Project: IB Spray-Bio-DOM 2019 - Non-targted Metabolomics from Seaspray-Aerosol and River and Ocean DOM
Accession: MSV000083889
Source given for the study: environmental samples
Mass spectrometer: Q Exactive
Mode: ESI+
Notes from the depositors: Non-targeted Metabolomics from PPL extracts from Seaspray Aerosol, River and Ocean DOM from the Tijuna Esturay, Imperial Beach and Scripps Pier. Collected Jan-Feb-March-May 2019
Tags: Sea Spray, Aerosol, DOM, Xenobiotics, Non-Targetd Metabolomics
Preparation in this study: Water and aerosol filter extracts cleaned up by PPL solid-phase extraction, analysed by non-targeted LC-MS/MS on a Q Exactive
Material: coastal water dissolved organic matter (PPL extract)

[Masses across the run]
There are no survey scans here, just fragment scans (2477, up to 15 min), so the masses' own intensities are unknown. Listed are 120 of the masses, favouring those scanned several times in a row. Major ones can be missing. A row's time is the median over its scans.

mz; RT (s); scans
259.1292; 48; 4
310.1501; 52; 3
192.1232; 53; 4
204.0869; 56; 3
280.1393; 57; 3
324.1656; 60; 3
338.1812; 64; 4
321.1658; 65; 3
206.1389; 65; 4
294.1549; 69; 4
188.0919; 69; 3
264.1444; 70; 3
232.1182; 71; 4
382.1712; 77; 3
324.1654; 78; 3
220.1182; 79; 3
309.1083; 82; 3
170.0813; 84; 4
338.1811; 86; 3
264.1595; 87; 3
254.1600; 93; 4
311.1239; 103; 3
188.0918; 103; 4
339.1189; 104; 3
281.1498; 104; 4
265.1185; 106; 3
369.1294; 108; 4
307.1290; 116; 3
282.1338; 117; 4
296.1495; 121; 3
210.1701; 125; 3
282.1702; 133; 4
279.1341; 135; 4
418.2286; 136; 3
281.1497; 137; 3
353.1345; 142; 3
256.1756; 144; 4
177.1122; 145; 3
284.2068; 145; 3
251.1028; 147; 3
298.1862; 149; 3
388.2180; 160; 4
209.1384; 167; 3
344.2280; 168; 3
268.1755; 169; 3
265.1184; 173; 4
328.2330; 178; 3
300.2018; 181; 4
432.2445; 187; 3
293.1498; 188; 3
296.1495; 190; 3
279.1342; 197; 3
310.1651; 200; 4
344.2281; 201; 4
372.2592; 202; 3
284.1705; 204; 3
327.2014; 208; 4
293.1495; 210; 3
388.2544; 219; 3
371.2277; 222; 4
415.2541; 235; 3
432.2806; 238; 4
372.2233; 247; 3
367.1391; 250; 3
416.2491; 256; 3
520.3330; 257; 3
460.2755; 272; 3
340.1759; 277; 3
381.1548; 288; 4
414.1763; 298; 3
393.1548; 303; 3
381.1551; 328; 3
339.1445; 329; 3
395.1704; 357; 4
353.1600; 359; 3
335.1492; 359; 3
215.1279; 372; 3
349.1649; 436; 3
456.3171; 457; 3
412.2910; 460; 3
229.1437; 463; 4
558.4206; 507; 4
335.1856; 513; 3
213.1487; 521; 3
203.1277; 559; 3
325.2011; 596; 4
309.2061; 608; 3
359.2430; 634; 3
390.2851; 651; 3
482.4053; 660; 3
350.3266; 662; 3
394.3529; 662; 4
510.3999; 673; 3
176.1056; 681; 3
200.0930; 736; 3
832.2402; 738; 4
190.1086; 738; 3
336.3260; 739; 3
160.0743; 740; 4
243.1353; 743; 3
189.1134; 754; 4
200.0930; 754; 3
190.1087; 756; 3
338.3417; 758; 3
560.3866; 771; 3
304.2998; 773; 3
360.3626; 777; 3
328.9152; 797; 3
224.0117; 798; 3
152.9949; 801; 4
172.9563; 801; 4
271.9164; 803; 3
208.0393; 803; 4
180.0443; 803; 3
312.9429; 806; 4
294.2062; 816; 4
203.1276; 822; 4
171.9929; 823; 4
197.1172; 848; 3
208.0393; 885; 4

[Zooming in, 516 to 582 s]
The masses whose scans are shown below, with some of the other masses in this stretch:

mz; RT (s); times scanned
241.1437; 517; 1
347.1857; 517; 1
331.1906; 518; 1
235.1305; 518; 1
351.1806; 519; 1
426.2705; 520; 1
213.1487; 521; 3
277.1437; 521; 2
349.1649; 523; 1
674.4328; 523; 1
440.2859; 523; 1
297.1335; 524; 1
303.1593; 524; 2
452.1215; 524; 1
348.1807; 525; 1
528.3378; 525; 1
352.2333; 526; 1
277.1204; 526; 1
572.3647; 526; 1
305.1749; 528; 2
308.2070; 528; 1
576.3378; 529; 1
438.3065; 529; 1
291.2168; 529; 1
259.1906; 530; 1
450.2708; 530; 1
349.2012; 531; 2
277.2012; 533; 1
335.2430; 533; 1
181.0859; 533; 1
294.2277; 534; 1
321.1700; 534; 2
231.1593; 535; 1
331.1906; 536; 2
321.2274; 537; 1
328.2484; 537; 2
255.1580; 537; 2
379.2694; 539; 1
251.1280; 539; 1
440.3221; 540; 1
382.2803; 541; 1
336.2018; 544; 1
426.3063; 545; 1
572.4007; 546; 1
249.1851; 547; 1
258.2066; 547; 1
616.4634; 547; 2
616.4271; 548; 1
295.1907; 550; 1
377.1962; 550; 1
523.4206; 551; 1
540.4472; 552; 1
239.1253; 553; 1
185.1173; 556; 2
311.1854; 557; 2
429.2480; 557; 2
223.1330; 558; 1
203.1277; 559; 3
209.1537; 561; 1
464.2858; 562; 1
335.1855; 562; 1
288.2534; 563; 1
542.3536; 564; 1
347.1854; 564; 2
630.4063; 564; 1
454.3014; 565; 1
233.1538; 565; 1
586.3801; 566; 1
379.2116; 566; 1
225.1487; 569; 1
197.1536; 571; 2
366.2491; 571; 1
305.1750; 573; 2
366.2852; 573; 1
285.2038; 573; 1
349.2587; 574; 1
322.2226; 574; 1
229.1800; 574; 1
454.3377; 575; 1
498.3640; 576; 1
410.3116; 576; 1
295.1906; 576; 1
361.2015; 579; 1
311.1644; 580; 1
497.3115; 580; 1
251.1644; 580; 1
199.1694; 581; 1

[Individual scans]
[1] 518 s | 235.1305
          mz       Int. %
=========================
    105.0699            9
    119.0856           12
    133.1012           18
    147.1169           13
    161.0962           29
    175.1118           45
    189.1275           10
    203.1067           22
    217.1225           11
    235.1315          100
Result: Likely formula C12H20O3 ([M+Na]+, ion C12H20NaO3+). This scan alone may not settle the call.
Peak assignments:
- 105.0699 C8H9+
- 119.0856 C9H11+
- 133.1012 C10H13+
- 147.1169 C11H15+
- 161.0962 C11H13O+
- 175.1118 C12H15O+
- 235.1315 C12H20NaO3+ (precursor)

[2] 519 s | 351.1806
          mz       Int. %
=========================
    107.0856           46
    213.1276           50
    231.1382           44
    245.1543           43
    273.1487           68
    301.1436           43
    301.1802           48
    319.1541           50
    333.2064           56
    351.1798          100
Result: Likely formula C19H26O6 ([M+H]+, ion C19H27O6+).
Peak assignments:
- 107.0856 C8H11+
- 213.1276 C15H17O+
- 231.1382 C15H19O2+
- 245.1543 C16H21O2+
- 273.1487 C17H21O3+ (C2H6O3 lost)
- 301.1436 C18H21O4+
- 319.1541 C18H23O5+ (CH4O lost)
- 351.1798 C19H27O6+ (precursor)

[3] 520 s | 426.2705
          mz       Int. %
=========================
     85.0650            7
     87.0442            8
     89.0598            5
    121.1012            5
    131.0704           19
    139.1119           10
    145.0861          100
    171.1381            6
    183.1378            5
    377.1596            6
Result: Tentative composition C19H40NO9+.
Peak assignments:
- 85.0650 C5H9O+
- 87.0442 C4H7O2+
- 89.0598 C4H9O2+
- 121.1012 C9H13+
- 131.0704 C6H11O3+
- 139.1119 C9H15O+
- 145.0861 C7H13O3+
- 171.1381 C10H19O2+
- 183.1378 C11H19O2+

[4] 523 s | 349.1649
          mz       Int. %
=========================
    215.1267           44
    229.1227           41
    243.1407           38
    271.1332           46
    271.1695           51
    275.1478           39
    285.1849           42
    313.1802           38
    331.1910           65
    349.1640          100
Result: Ion formula C19H25O6+; adduct and structure open.
Peak assignments:
- 229.1227 C15H17O2+
- 271.1332 C17H19O3+ (C2H6O3 lost)
- 271.1695 C18H23O2+ (CH2O4 lost)
- 349.1640 C19H25O6+ (precursor)

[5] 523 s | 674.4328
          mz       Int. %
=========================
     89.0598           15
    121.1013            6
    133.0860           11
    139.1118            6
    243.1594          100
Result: Likely formula C31H60O14 ([M+NH4]+, ion C31H64NO14+).
Peak assignments:
- 89.0598 C4H9O2+
- 121.1013 C9H13+
- 133.0860 C6H13O3+
- 139.1118 C9H15O+
- 243.1594 C13H23O4+

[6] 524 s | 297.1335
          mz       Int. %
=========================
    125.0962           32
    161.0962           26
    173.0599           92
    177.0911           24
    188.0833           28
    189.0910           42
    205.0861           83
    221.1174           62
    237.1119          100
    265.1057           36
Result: Likely formula C15H20O6 ([M+H]+, ion C15H21O6+).
Peak assignments:
- 125.0962 C8H13O+
- 161.0962 C11H13O+
- 177.0911 C11H13O2+
- 188.0833 C12H12O2+•
- 189.0910 C12H13O2+
- 205.0861 C12H13O3+ (C3H8O3 lost)
- 221.1174 C13H17O3+ (C2H4O3 lost)
- 237.1119 C13H17O4+ (C2H4O2 lost)

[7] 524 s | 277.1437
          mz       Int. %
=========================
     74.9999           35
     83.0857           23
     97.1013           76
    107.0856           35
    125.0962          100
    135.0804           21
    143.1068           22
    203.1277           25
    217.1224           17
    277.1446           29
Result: Tentative composition C16H21O4+.
Peak assignments:
- 83.0857 C6H11+
- 97.1013 C7H13+
- 107.0856 C8H11+
- 125.0962 C8H13O+
- 135.0804 C9H11O+
- 143.1068 C8H15O2+
- 217.1224 C14H17O2+ (C2H4O2 lost)
- 277.1446 C16H21O4+ (precursor)

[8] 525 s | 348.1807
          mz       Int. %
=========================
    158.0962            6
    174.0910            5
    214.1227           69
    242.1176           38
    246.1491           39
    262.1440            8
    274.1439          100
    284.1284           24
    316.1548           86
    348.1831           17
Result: Ion formula C19H26NO5+; adduct and structure open.
Peak assignments:
- 158.0962 C11H12N+
- 174.0910 C11H12NO+
- 214.1227 C14H16NO+
- 242.1176 C15H16NO2+
- 246.1491 C15H20NO2+
- 262.1440 C15H20NO3+ (C4H6O2 lost)
- 274.1439 C16H20NO3+ (C3H6O2 lost)
- 284.1284 C17H18NO3+
- 316.1548 C18H22NO4+ (CH4O lost)
- 348.1831 C19H26NO5+ (precursor)

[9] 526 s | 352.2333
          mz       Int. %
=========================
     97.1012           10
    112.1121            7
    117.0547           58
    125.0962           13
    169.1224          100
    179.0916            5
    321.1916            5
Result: Likely formula C16H30O7 ([M+NH4]+, ion C16H34NO7+).
Peak assignments:
- 97.1012 C7H13+
- 117.0547 C5H9O3+
- 125.0962 C8H13O+
- 169.1224 C10H17O2+
- 179.0916 C7H15O5+
- 321.1916 C15H29O7+ (CH5N lost)

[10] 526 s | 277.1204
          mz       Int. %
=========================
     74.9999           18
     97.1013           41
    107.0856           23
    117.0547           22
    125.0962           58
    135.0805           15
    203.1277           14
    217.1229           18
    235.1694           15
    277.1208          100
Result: Small ions: 135.0805 C9H11O+, 125.0962 C8H13O+, 117.0547 C5H9O3+, 107.0856 C8H11+, 97.1013 C7H13+. Formula candidates: C12H22O5P+ 0.16.

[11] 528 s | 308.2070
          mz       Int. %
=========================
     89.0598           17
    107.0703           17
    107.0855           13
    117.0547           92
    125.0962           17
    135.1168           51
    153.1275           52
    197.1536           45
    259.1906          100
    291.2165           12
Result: Tentative composition C14H30NO6+.
Peak assignments:
- 89.0598 C4H9O2+
- 107.0703 C4H11O3+
- 107.0855 C8H11+
- 117.0547 C5H9O3+
- 125.0962 C8H13O+
- 135.1168 C10H15+
- 153.1275 C10H17O+
- 197.1536 C12H21O2+

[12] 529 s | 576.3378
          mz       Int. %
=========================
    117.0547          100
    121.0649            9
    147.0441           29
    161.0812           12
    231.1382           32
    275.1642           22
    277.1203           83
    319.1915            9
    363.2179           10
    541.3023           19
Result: Likely formula C28H46O11 ([M+NH4]+, ion C28H50NO11+).
Peak assignments:
- 117.0547 C5H9O3+
- 121.0649 C8H9O+
- 147.0441 C9H7O2+
- 161.0812 C7H13O4+
- 231.1382 C15H19O2+
- 275.1642 C17H23O3+
- 541.3023 C28H45O10+ (H2O + NH3 lost)

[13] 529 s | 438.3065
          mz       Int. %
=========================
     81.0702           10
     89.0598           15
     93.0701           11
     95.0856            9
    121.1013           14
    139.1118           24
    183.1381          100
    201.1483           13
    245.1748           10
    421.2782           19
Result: Likely formula C21H40O8 ([M+NH4]+, ion C21H44NO8+).
Peak assignments:
- 81.0702 C6H9+
- 89.0598 C4H9O2+
- 93.0701 C7H9+
- 95.0856 C7H11+
- 121.1013 C9H13+
- 139.1118 C9H15O+
- 183.1381 C11H19O2+
- 201.1483 C11H21O3+
- 245.1748 C13H25O4+

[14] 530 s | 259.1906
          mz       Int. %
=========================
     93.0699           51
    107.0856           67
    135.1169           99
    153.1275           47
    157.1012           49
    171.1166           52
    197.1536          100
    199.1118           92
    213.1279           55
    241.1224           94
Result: Ion formula C14H27O4+; adduct and structure open. Possibly formed in the source.
Peak assignments:
- 93.0699 C7H9+
- 107.0856 C8H11+
- 135.1169 C10H15+
- 153.1275 C10H17O+
- 157.1012 C12H13+
- 171.1166 C13H15+
- 197.1536 C12H21O2+ (C2H6O2 lost)

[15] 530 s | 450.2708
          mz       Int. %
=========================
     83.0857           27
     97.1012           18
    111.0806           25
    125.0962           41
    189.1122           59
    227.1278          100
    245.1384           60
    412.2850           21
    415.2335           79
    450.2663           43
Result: Tentative composition C21H40NO9+.
Peak assignments:
- 83.0857 C6H11+
- 97.1012 C7H13+
- 111.0806 C7H11O+
- 125.0962 C8H13O+
- 189.1122 C9H17O4+
- 227.1278 C12H19O4+
- 245.1384 C12H21O5+
- 415.2335 C21H35O8+ (H2O + NH3 lost)
- 450.2663 C21H40NO9+ (precursor)

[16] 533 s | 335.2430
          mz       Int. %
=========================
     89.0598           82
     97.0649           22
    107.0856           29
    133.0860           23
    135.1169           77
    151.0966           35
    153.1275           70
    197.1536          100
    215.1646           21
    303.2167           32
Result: Likely formula C17H34O6 ([M+H]+, ion C17H35O6+).
Peak assignments:
- 89.0598 C4H9O2+
- 97.0649 C6H9O+
- 107.0856 C8H11+
- 133.0860 C6H13O3+
- 135.1169 C10H15+
- 151.0966 C6H15O4+
- 153.1275 C10H17O+
- 215.1646 C12H23O3+
- 303.2167 C16H31O5+ (CH4O lost)

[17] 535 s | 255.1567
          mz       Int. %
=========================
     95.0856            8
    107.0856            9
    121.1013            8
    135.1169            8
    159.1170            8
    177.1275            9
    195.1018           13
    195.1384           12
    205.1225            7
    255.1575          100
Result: Not annotated.

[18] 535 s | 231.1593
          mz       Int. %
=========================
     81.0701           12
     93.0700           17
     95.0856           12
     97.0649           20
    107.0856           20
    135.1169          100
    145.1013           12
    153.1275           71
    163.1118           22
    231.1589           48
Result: [M+H]+ of C12H22O4; a weak lead is 11-methoxy-11-oxoundecanoic acid, COC(=O)CCCCCCCCCC(=O)O or something close to it.
Structure candidates for C12H22O4 [M+H]+, most likely first:
- 11-methoxy-11-oxoundecanoic acid, COC(=O)CCCCCCCCCC(=O)O (16%)
- Dodecanedioic acid, O=C(O)CCCCCCCCCCC(=O)O (13%)
- none of these (71%)
Peak assignments:
- 81.0701 C6H9+
- 93.0700 C7H9+
- 95.0856 C7H11+
- 97.0649 C6H9O+
- 107.0856 C8H11+
- 135.1169 C10H15+
- 145.1013 C11H13+
- 153.1275 C10H17O+ (C2H6O3 lost)
- 163.1118 C11H15O+
- 231.1589 C12H23O4+ (precursor)

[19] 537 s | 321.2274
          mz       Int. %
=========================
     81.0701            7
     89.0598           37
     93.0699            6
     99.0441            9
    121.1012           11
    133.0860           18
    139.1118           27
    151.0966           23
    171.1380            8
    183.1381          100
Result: Likely formula C16H32O6 ([M+H]+, ion C16H33O6+).
Peak assignments:
- 81.0701 C6H9+
- 89.0598 C4H9O2+
- 93.0699 C7H9+
- 99.0441 C5H7O2+
- 121.1012 C9H13+
- 133.0860 C6H13O3+
- 139.1118 C9H15O+
- 151.0966 C6H15O4+
- 171.1380 C10H19O2+

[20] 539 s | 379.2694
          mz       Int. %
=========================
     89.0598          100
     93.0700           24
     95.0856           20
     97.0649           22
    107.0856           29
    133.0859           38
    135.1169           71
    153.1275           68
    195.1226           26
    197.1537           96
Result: Ion formula C19H39O7+; adduct and structure open. This ion alone may not settle the call.
Peak assignments:
- 89.0598 C4H9O2+
- 93.0700 C7H9+
- 95.0856 C7H11+
- 97.0649 C6H9O+
- 107.0856 C8H11+
- 133.0859 C6H13O3+
- 135.1169 C10H15+
- 153.1275 C10H17O+
- 195.1226 C8H19O5+
- 197.1537 C12H21O2+

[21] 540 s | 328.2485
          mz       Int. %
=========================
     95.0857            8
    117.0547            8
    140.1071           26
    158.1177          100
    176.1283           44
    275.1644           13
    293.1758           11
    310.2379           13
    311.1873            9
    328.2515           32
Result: Likely CC(C)CC1NC(=O)CCCCCCCC(C)OC(=O)CC1O or a close isomer (C18H33NO4, [M+H]+).
Peak assignments:
- 95.0857 C7H11+
- 117.0547 C5H9O3+
- 140.1071 C8H14NO+
- 158.1177 C8H16NO2+
- 176.1283 C8H18NO3+
- 310.2379 C18H32NO3+ (H2O lost)
- 328.2515 C18H34NO4+ (precursor)

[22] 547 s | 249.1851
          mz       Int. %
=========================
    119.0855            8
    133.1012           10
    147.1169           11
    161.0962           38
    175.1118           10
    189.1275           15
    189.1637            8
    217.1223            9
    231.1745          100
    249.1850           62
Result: Likely formula C16H24O2 ([M+H]+, ion C16H25O2+).
Peak assignments:
- 119.0855 C9H11+
- 133.1012 C10H13+
- 147.1169 C11H15+
- 161.0962 C11H13O+ (C5H12O lost)
- 175.1118 C12H15O+ (C4H10O lost)
- 189.1275 C13H17O+ (C3H8O lost)
- 189.1637 C14H21+ (C2H4O2 lost)
- 231.1745 C16H23O+ (H2O lost)
- 249.1850 C16H25O2+ (precursor)

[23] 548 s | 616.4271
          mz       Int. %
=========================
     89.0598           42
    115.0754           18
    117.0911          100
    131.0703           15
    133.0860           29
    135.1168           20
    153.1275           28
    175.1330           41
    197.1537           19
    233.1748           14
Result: Tentative composition C29H62NO12+.
Peak assignments:
- 89.0598 C4H9O2+
- 115.0754 C6H11O2+
- 117.0911 C6H13O2+
- 131.0703 C6H11O3+
- 133.0860 C6H13O3+
- 135.1168 C10H15+
- 153.1275 C10H17O+
- 175.1330 C9H19O3+
- 197.1537 C12H21O2+
- 233.1748 C12H25O4+

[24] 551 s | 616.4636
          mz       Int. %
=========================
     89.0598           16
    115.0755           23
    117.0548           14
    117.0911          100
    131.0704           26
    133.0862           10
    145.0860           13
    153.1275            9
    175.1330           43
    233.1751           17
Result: Likely PPG (10), CC(O)COC(C)COC(C)COC(C)COC(C)COC(C)COC(C)COC(C)COC(C)COC(C)CO or a close isomer (C30H62O11, [M+NH4]+).
Structure candidates for C30H62O11 [M+NH4]+, most likely first:
- PPG (10), CC(O)COC(C)COC(C)COC(C)COC(C)COC(C)COC(C)COC(C)COC(C)COC(C)CO (45%)
- CC(O)COC(C)COC(C)COC(C)COC(C)COCC(C)OCC(C)OCC(C)OCC(C)OCC(C)O (5%)
- none of these (50%)
Peak assignments:
- 89.0598 C4H9O2+
- 115.0755 C6H11O2+
- 117.0548 C5H9O3+
- 117.0911 C6H13O2+
- 131.0704 C6H11O3+
- 133.0862 C6H13O3+
- 145.0860 C7H13O3+
- 153.1275 C10H17O+
- 175.1330 C9H19O3+
- 233.1751 C12H25O4+

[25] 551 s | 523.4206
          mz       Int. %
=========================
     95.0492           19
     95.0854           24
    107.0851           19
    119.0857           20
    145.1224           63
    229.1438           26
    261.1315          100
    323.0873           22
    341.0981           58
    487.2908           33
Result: Small ions: 145.1224 C8H17O2+, 119.0857 C9H11+, 107.0851 C8H11+, 95.0854 C7H11+, 95.0492 C6H7O+.

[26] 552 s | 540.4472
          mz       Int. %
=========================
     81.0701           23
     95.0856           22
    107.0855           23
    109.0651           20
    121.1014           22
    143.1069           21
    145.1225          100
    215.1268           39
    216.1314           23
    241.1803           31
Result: Small ions: 145.1225 C8H17O2+, 143.1069 C8H15O2+, 121.1014 C9H13+, 109.0651 C7H9O+, 107.0855 C8H11+, 95.0856 C7H11+, 81.0701 C6H9+.

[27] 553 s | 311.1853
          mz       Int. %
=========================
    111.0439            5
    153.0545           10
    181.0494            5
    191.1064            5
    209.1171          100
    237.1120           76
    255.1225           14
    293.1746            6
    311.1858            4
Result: Likely formula C17H26O5 ([M+H]+, ion C17H27O5+).
Peak assignments:
- 111.0439 C6H7O2+
- 153.0545 C8H9O3+
- 181.0494 C9H9O4+
- 191.1064 C12H15O2+
- 209.1171 C12H17O3+
- 237.1120 C13H17O4+ (C4H10O lost)
- 255.1225 C13H19O5+ (C4H8 lost)
- 293.1746 C17H25O4+ (H2O lost)
- 311.1858 C17H27O5+ (precursor)

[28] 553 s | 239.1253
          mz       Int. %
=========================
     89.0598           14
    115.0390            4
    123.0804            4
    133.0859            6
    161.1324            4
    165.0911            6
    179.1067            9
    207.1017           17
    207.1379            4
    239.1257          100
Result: Tentative composition C11H20NaO4+. This scan alone may not settle the call.
Peak assignments:
- 89.0598 C4H9O2+
- 115.0390 C5H7O3+
- 123.0804 C8H11O+
- 133.0859 C6H13O3+
- 165.0911 C10H13O2+
- 179.1067 C11H15O2+
- 239.1257 C11H20NaO4+ (precursor)

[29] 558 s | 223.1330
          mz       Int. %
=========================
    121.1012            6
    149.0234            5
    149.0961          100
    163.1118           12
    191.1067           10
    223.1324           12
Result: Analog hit: Methyl jasmonate | CCC=CCC1C(=O)CCC1CC(=O)OC | [M+H-H2O]+ | delta +15.9949 | +O. Ion formula C13H19O3+. The scaffold is a hypothesis.
Peak assignments:
- 149.0961 C10H13O+ (C3H6O2 lost)
- 163.1118 C11H15O+ (C2H4O2 lost)
- 191.1067 C12H15O2+ (CH4O lost)
- 223.1324 C13H19O3+ (precursor)

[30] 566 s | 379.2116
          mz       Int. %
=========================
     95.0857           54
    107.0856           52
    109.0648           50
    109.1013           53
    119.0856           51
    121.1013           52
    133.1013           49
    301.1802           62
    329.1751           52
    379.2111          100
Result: Likely formula C21H30O6 ([M+H]+, ion C21H31O6+).
Peak assignments:
- 95.0857 C7H11+
- 107.0856 C8H11+
- 109.0648 C7H9O+
- 109.1013 C8H13+
- 119.0856 C9H11+
- 121.1013 C9H13+
- 133.1013 C10H13+
- 301.1802 C19H25O3+ (C2H6O3 lost)
- 329.1751 C20H25O4+
- 379.2111 C21H31O6+ (precursor)

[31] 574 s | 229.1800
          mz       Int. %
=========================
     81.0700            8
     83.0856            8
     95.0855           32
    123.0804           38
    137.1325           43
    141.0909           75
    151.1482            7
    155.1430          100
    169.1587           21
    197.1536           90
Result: Ion formula C13H25O3+; adduct and structure open.
Peak assignments:
- 81.0700 C6H9+
- 83.0856 C6H11+
- 95.0855 C7H11+
- 123.0804 C8H11O+
- 137.1325 C10H17+ (C3H8O3 lost)
- 141.0909 C8H13O2+ (C5H12O lost)
- 151.1482 C11H19+ (C2H6O3 lost)
- 155.1430 C10H19O+ (C3H6O2 lost)
- 169.1587 C11H21O+ (C2H4O2 lost)
- 197.1536 C12H21O2+ (CH4O lost)

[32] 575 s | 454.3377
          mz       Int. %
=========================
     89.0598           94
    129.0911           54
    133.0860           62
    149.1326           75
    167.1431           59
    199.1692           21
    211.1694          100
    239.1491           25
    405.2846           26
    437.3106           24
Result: Likely formula C22H44O8 ([M+NH4]+, ion C22H48NO8+).
Peak assignments:
- 89.0598 C4H9O2+
- 129.0911 C7H13O2+
- 133.0860 C6H13O3+
- 149.1326 C11H17+
- 167.1431 C11H19O+
- 199.1692 C12H23O2+
- 211.1694 C13H23O2+
- 239.1491 C10H23O6+
- 405.2846 C21H41O7+
- 437.3106 C22H45O8+ (NH3 lost)

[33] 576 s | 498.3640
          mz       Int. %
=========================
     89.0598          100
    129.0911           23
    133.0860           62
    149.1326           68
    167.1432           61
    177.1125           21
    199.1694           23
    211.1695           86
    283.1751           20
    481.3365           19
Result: Likely formula C24H48O9 ([M+NH4]+, ion C24H52NO9+).
Peak assignments:
- 89.0598 C4H9O2+
- 129.0911 C7H13O2+
- 133.0860 C6H13O3+
- 149.1326 C11H17+
- 167.1432 C11H19O+
- 177.1125 C8H17O4+
- 199.1694 C12H23O2+
- 211.1695 C13H23O2+
- 283.1751 C12H27O7+
- 481.3365 C24H49O9+ (NH3 lost)

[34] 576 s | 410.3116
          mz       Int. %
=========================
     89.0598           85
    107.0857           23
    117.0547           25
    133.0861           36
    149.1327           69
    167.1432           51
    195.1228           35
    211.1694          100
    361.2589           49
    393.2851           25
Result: Likely formula C20H40O7 ([M+NH4]+, ion C20H44NO7+).
Peak assignments:
- 89.0598 C4H9O2+
- 107.0857 C8H11+
- 117.0547 C5H9O3+
- 133.0861 C6H13O3+
- 149.1327 C11H17+
- 167.1432 C11H19O+
- 195.1228 C8H19O5+
- 211.1694 C13H23O2+
- 361.2589 C19H37O6+
- 393.2851 C20H41O7+ (NH3 lost)

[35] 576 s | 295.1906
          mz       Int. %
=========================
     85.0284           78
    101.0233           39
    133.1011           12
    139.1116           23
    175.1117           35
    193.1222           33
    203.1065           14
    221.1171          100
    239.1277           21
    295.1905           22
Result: Likely formula C17H26O4 ([M+H]+, ion C17H27O4+).
Peak assignments:
- 85.0284 C4H5O2+
- 101.0233 C4H5O3+
- 133.1011 C10H13+
- 139.1116 C9H15O+
- 175.1117 C12H15O+
- 193.1222 C12H17O2+
- 221.1171 C13H17O3+ (C4H10O lost)
- 239.1277 C13H19O4+ (C4H8 lost)
- 295.1905 C17H27O4+ (precursor)

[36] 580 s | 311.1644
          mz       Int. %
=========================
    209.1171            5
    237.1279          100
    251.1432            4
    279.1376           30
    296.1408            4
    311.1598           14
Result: Ion formula C20H23O3+; adduct and structure open.
Peak assignments:
- 209.1171 C12H17O3+
- 237.1279 C17H17O+ (C3H6O2 lost)
- 251.1432 C18H19O+ (C2H4O2 lost)
- 279.1376 C19H19O2+ (CH4O lost)

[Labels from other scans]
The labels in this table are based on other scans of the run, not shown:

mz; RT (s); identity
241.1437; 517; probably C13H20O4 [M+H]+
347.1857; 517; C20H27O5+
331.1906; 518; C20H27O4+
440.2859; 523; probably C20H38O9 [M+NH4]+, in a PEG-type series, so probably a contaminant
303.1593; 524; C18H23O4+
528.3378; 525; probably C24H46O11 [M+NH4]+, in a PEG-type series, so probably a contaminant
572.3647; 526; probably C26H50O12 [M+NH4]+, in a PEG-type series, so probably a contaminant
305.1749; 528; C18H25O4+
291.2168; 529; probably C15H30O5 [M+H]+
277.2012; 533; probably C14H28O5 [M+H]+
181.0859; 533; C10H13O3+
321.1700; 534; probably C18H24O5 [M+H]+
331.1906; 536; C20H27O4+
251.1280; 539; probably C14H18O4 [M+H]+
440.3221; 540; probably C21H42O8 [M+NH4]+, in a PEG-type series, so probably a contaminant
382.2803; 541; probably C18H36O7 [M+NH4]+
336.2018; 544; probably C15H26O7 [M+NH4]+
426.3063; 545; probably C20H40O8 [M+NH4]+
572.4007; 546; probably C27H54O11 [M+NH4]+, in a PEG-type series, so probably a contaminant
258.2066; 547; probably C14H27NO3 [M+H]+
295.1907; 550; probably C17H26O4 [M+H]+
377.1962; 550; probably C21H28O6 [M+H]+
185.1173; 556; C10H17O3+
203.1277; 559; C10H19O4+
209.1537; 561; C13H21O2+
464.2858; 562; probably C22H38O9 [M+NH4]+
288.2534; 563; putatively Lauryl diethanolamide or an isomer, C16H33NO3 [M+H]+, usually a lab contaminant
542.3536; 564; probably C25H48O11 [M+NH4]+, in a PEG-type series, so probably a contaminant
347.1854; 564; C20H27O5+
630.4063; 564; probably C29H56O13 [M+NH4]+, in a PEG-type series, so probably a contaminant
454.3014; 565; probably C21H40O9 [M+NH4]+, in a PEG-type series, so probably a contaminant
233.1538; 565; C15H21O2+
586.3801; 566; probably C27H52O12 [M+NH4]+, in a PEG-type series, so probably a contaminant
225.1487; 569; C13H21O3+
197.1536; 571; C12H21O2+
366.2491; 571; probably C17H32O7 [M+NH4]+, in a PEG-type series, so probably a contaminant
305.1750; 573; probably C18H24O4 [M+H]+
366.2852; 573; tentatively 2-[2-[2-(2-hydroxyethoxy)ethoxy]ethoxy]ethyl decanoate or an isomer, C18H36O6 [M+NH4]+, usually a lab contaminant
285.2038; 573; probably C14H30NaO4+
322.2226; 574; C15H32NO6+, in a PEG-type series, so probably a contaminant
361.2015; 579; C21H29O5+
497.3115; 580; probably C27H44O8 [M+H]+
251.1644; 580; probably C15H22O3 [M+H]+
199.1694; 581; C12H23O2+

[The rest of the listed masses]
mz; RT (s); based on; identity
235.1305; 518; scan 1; probably C12H20O3 [M+Na]+
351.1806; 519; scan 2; probably C19H26O6 [M+H]+
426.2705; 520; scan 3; tentatively C19H40NO9+
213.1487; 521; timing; probably [M+H]+ of the molecule that gives 235.1305 (C12H20O3)
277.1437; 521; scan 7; tentatively C16H21O4+
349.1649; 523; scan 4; C19H25O6+
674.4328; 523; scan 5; probably C31H60O14 [M+NH4]+
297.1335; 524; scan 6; probably C15H20O6 [M+H]+
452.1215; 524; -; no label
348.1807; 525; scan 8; C19H26NO5+
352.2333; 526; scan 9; probably C16H30O7 [M+NH4]+, in a PEG-type series, so probably a contaminant
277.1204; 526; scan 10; no label
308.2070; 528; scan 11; tentatively C14H30NO6+, in a PEG-type series, so probably a contaminant
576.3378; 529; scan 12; probably C28H46O11 [M+NH4]+
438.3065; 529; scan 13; probably C21H40O8 [M+NH4]+
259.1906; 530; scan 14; C14H27O4+
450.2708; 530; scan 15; tentatively C21H40NO9+
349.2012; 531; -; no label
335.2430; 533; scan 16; probably C17H34O6 [M+H]+
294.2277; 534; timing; probably [M+NH4]+ of the molecule that gives 277.2012 (C14H28O5)
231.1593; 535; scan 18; tentatively 11-methoxy-11-oxoundecanoic acid or an isomer, C12H22O4 [M+H]+
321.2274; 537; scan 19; probably C16H32O6 [M+H]+
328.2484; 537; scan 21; likely CC(C)CC1NC(=O)CCCCCCCC(C)OC(=O)CC1O or an isomer, C18H33NO4 [M+H]+
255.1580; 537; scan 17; no label
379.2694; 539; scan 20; probably C19H39O7+
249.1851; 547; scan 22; probably C16H24O2 [M+H]+
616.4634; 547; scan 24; likely PPG (10) or an isomer, C30H62O11 [M+NH4]+, usually a lab contaminant
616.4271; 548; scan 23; tentatively C29H62NO12+, in a PEG-type series, so probably a contaminant
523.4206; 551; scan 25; no label
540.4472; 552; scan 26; no label
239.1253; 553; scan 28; tentatively C11H20NaO4+
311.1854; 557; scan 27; probably C17H26O5 [M+H]+
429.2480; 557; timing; probably [M+H-H2O]+ of the molecule that gives 464.2858 (C22H38O9)
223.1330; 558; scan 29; C13H19O3+
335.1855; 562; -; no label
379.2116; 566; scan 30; probably C21H30O6 [M+H]+
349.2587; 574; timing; probably [M+H]+ of the molecule that gives 366.2852 (C18H36O6), usually a lab contaminant
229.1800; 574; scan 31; C13H25O3+
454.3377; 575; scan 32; probably C22H44O8 [M+NH4]+
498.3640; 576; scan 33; probably C24H48O9 [M+NH4]+
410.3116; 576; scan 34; probably C20H40O7 [M+NH4]+
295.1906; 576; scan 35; probably C17H26O4 [M+H]+
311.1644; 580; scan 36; C20H23O3+

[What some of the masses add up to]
- At 518 s, 2 masses probably come from one molecule, C12H20O3: 235.1305 [M+Na]+ and 213.1487 [M+H]+.
- At 533 s, 2 masses probably come from one molecule, C14H28O5: 277.2012 [M+H]+ and 294.2277 [M+NH4]+.
- At 562 s, 2 masses probably come from one molecule, C22H38O9: 464.2858 [M+NH4]+ and 429.2480 [M+H-H2O]+.
- At 573 s, 2 masses probably come from one molecule, tentatively 2-[2-[2-(2-hydroxyethoxy)ethoxy]ethoxy]ethyl decanoate or an isomer (C18H36O6), usually a lab contaminant: 366.2852 [M+NH4]+ and 349.2587 [M+H]+.